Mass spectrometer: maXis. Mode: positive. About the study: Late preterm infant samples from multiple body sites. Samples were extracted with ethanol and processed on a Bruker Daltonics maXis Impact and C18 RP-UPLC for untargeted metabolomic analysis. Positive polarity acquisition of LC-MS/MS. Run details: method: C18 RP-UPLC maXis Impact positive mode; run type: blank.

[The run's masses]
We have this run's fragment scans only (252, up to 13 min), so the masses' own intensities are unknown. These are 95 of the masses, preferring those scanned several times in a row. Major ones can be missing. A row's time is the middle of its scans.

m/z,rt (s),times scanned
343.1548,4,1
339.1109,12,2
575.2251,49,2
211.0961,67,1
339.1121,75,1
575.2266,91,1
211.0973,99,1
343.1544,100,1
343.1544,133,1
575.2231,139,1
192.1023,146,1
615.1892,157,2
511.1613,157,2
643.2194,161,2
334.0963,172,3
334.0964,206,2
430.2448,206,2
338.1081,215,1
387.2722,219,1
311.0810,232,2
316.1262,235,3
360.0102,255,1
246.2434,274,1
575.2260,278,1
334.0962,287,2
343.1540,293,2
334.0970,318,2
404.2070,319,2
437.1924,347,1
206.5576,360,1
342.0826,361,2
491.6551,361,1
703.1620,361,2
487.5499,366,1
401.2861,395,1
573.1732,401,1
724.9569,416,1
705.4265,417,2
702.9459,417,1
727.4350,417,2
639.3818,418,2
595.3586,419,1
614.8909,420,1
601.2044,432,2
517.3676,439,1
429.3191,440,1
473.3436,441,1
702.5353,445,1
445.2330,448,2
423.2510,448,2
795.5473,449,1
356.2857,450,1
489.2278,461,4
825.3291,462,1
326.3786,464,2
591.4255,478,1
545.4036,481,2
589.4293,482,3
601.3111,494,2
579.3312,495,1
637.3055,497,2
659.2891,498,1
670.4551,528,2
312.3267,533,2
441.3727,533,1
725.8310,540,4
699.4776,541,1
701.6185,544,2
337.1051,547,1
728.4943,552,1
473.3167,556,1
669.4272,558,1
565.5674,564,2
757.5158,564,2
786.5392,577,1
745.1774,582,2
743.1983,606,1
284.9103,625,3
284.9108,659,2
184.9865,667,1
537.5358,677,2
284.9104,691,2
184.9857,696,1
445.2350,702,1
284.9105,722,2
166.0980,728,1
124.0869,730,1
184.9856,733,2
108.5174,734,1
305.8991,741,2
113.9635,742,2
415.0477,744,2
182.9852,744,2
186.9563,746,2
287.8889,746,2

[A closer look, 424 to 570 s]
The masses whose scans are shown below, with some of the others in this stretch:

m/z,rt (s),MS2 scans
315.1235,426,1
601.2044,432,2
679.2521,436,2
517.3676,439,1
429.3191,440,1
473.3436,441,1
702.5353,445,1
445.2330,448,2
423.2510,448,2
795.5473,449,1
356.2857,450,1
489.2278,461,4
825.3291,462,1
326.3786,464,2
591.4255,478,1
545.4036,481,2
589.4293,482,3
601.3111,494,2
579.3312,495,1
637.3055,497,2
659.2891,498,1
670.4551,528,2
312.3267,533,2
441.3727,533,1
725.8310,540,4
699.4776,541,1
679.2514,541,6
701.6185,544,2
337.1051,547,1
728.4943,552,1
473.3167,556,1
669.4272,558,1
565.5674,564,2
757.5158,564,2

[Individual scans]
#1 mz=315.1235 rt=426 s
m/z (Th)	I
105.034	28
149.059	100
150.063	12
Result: [M+H]+ of C18H18O5; probably Diethylene glycol dibenzoate, O=C(OCCOCCOC(=O)c1ccccc1)c1ccccc1 or a near isomer. (p = 0.89).
Ranked candidates for C18H18O5 [M+H]+:
Diethylene glycol dibenzoate, O=C(OCCOCCOC(=O)c1ccccc1)c1ccccc1 0.42
other 0.58
Peaks:
149.059: C9H9O2+ (C9H10O3 lost)
105.034: C7H5O+

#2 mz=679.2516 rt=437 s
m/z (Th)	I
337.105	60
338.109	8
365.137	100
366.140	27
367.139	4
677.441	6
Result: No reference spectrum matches. Tentative formulas, best first: C40H39O10+, score 0.12.

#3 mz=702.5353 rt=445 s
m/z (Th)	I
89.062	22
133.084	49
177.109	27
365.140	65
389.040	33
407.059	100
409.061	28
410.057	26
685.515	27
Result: Best ion formula, uncertain: C35H76NO12+. A better scan would help confirm this. Some main peaks are unassigned, so the spectrum may be mixed.

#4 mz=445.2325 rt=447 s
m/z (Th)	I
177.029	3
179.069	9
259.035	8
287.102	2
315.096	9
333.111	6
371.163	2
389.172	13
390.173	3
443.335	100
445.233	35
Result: Best ion formula, uncertain: C20H39NaO7P+. Some main peaks are unassigned, so the spectrum may be mixed.

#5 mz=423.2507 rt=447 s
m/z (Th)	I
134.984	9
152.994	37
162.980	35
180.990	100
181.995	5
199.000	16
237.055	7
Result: Tentatively dibutyl 2-dibutoxyphosphorylbutanedioate, CCCCOC(=O)CC(C(=O)OCCCC)P(=O)(OCCCC)OCCCC (C20H39O7P, [M+H]+). A better scan would help confirm this. (p = 0.57).
Ranked candidates for C20H39O7P [M+H]+:
dibutyl 2-dibutoxyphosphorylbutanedioate, CCCCOC(=O)CC(C(=O)OCCCC)P(=O)(OCCCC)OCCCC 0.57
other 0.43
Peaks:
237.055: C8H14O6P+ (C12H26O lost)
199.000: C4H8O7P+
180.990: C4H6O6P+
162.980: C4H4O5P+
152.994: C3H6O5P+
134.984: C3H4O4P+

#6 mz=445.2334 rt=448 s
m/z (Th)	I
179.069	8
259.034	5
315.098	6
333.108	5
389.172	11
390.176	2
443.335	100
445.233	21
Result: Appears at about the same time as scan 5, and the two masses fit one molecule, C20H39O7P, as [M+H]+ there and [M+Na]+ here. The ion is then C20H39NaO7P+.

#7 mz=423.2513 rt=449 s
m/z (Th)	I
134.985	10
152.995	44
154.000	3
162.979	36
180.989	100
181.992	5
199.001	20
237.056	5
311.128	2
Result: Tentatively dibutyl 2-dibutoxyphosphorylbutanedioate, CCCCOC(=O)CC(C(=O)OCCCC)P(=O)(OCCCC)OCCCC (C20H39O7P, [M+H]+). A better scan would help confirm this. (p = 0.58).
Ranked candidates for C20H39O7P [M+H]+:
dibutyl 2-dibutoxyphosphorylbutanedioate, CCCCOC(=O)CC(C(=O)OCCCC)P(=O)(OCCCC)OCCCC 0.58
other 0.42
Peaks:
180.989: C4H6O6P+
162.979: C4H4O5P+
152.995: C3H6O5P+
134.985: C3H4O4P+

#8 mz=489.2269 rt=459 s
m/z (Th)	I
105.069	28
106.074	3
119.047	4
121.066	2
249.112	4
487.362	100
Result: Best ion formula, uncertain: C30H33O6+. This ion alone may not settle the call. Some main peaks are unassigned, so the spectrum may be mixed.

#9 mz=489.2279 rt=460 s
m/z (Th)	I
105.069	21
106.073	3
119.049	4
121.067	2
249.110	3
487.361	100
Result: Best ion formula, uncertain: C30H33O6+. This ion alone may not settle the call. Some main peaks are unassigned, so the spectrum may be mixed.

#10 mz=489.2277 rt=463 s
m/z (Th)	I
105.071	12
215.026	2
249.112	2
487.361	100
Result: Best ion formula, uncertain: C30H33O6+. This ion alone may not settle the call. Some main peaks are unassigned, so the spectrum may be mixed.

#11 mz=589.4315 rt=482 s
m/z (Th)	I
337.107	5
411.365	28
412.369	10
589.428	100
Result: Tentatively CCCCCCCCCCCCCCOCCOCCOCCOCCOCCOCCOCCOCCO or a related isomer (C30H62O9, [M+Na]+). This ion alone may not settle the call. (p = 0.57)

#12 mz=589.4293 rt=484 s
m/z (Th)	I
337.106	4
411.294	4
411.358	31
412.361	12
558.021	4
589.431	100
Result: Tentatively CCCCCCCCCCCCCCOCCOCCOCCOCCOCCOCCOCCOCCO or a related isomer (C30H62O9, [M+Na]+). This ion alone may not settle the call. (p = 0.53).
Peaks:
589.431: C30H62NaO9+ precursor
411.294: C20H43O8+ (C10H19NaO lost)

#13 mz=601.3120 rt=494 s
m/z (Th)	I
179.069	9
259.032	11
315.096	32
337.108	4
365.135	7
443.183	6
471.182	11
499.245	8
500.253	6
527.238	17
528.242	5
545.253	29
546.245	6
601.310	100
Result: Likely formula C28H51O10P ([M+Na]+, ion C28H51NaO10P+). (p = 0.82).
Peaks:
601.310: C28H51NaO10P+ precursor
545.253: C24H43NaO10P+ (C4H8 lost)
527.238: C24H41NaO9P+ (C4H10O lost)
471.182: C20H33NaO9P+ (C8H18O lost)
443.183: C19H33NaO8P+ (C9H18O2 lost)

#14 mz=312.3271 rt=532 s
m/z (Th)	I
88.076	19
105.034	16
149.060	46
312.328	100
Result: Ion formula C20H42NO+; adduct and structure open. A better scan would help confirm this.

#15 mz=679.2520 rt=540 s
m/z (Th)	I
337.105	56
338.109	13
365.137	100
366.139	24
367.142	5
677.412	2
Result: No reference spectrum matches. Tentative formulas, best first: C40H39O10+, score 0.12.

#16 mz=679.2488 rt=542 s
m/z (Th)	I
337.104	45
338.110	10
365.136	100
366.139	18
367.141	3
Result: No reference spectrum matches. Tentative formulas, best first: C29H43O18+, score 0.17.

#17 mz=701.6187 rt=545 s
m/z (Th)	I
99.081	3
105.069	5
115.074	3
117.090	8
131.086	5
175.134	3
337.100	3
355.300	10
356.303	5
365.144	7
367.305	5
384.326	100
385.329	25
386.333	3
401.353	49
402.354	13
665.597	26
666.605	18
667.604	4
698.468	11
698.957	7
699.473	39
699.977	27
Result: Best ion formula, uncertain: C44H81N2O4+. (p = 0.67). Class: Fatty Acyls.
Ranked candidates for C44H80N2O4 [M+H]+:
CCCCCCC(O)CCCCCCCCCCC(=O)NCc1cccc(CNC(=O)CCCCCCCCCCC(O)CCCCCC)c1 0.28
CCCCCCC(O)CCCCCCCCCCC(=O)NCc1ccc(CNC(=O)CCCCCCCCCCC(O)CCCCCC)cc1 0.17
CCCCCCCC(O)CCCCCCCCCC(=O)NCc1cccc(CNC(=O)CCCCCCCCCC(O)CCCCCCC)c1 0.03
other 0.52
Peaks:
665.597: C44H77N2O2+ (2 H2O lost)
401.353: C26H45N2O+
384.326: C26H42NO+
367.305: C26H39O+
131.086: C10H11+
117.090: C6H13O2+
105.069: C8H9+

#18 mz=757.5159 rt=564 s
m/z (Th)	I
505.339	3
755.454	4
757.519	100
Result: Ion formula C43H75NaO7P+; adduct and structure open. This ion alone may not settle the call.

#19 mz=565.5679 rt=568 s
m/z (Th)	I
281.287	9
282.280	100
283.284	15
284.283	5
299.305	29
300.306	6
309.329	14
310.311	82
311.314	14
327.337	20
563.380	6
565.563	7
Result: [M+H]+ of C36H72N2O2; probably N-[2-(hexadecanoylamino)ethyl]octadecanamide, CCCCCCCCCCCCCCCCCC(=O)NCCNC(=O)CCCCCCCCCCCCCCC or a near isomer. (p = 0.73). Class: Fatty Acyls.
Peaks:
565.563: C36H73N2O2+ precursor
327.337: C20H43N2O+
310.311: C20H40NO+
309.329: C20H41N2+
299.305: C18H39N2O+
282.280: C18H36NO+
281.287: C19H37O+

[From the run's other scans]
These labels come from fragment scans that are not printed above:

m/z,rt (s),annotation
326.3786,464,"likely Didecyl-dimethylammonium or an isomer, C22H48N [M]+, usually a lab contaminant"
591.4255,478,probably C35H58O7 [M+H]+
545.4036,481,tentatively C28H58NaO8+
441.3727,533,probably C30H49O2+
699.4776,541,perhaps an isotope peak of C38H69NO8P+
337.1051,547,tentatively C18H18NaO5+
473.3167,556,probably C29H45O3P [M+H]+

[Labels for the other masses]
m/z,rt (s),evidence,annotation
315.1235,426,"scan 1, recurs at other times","likely Diethylene glycol dibenzoate or an isomer, C18H18O5 [M+H]+, usually a lab contaminant (perhaps background, or a peak's tail)"
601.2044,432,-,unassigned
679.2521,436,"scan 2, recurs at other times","unassigned (perhaps background, or a peak's tail)"
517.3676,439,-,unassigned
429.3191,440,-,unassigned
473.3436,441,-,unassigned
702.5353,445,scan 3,tentatively C35H76NO12+ (the spectrum may be mixed)
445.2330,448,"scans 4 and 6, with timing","probably [M+Na]+ of the molecule that gives 423.2510 (tentatively dibutyl 2-dibutoxyphosphorylbutanedioate), usually a lab contaminant"
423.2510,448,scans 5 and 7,"tentatively dibutyl 2-dibutoxyphosphorylbutanedioate, C20H39O7P [M+H]+, usually a lab contaminant"
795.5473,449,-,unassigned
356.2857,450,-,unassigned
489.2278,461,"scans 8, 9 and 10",tentatively C30H33O6+ (the spectrum may be mixed)
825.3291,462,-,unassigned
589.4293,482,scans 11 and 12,"tentatively CCCCCCCCCCCCCCOCCOCCOCCOCCOCCOCCOCCOCCO or an isomer, C30H62O9 [M+Na]+, usually a lab contaminant"
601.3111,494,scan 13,probably C28H51O10P [M+Na]+
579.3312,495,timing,probably [M+H]+ of the molecule that gives 601.3111 (C28H51O10P)
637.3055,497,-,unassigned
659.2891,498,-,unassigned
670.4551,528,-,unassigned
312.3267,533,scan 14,probably C20H42NO+
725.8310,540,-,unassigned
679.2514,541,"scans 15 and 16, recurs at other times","unassigned (perhaps background, or a peak's tail)"
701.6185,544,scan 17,tentatively C44H81N2O4+
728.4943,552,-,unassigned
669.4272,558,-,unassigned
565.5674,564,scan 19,"likely N-[2-(hexadecanoylamino)ethyl]octadecanamide or an isomer, C36H72N2O2 [M+H]+, usually a lab contaminant"
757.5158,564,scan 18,probably C43H75NaO7P+

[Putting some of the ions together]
- At 448 s, 2 masses probably come from one molecule, tentatively dibutyl 2-dibutoxyphosphorylbutanedioate (C20H39O7P), usually a lab contaminant: 423.2510 [M+H]+ and 445.2330 [M+Na]+.
- At 494 s, 2 masses probably come from one molecule, C28H51O10P: 601.3111 [M+Na]+ and 579.3312 [M+H]+.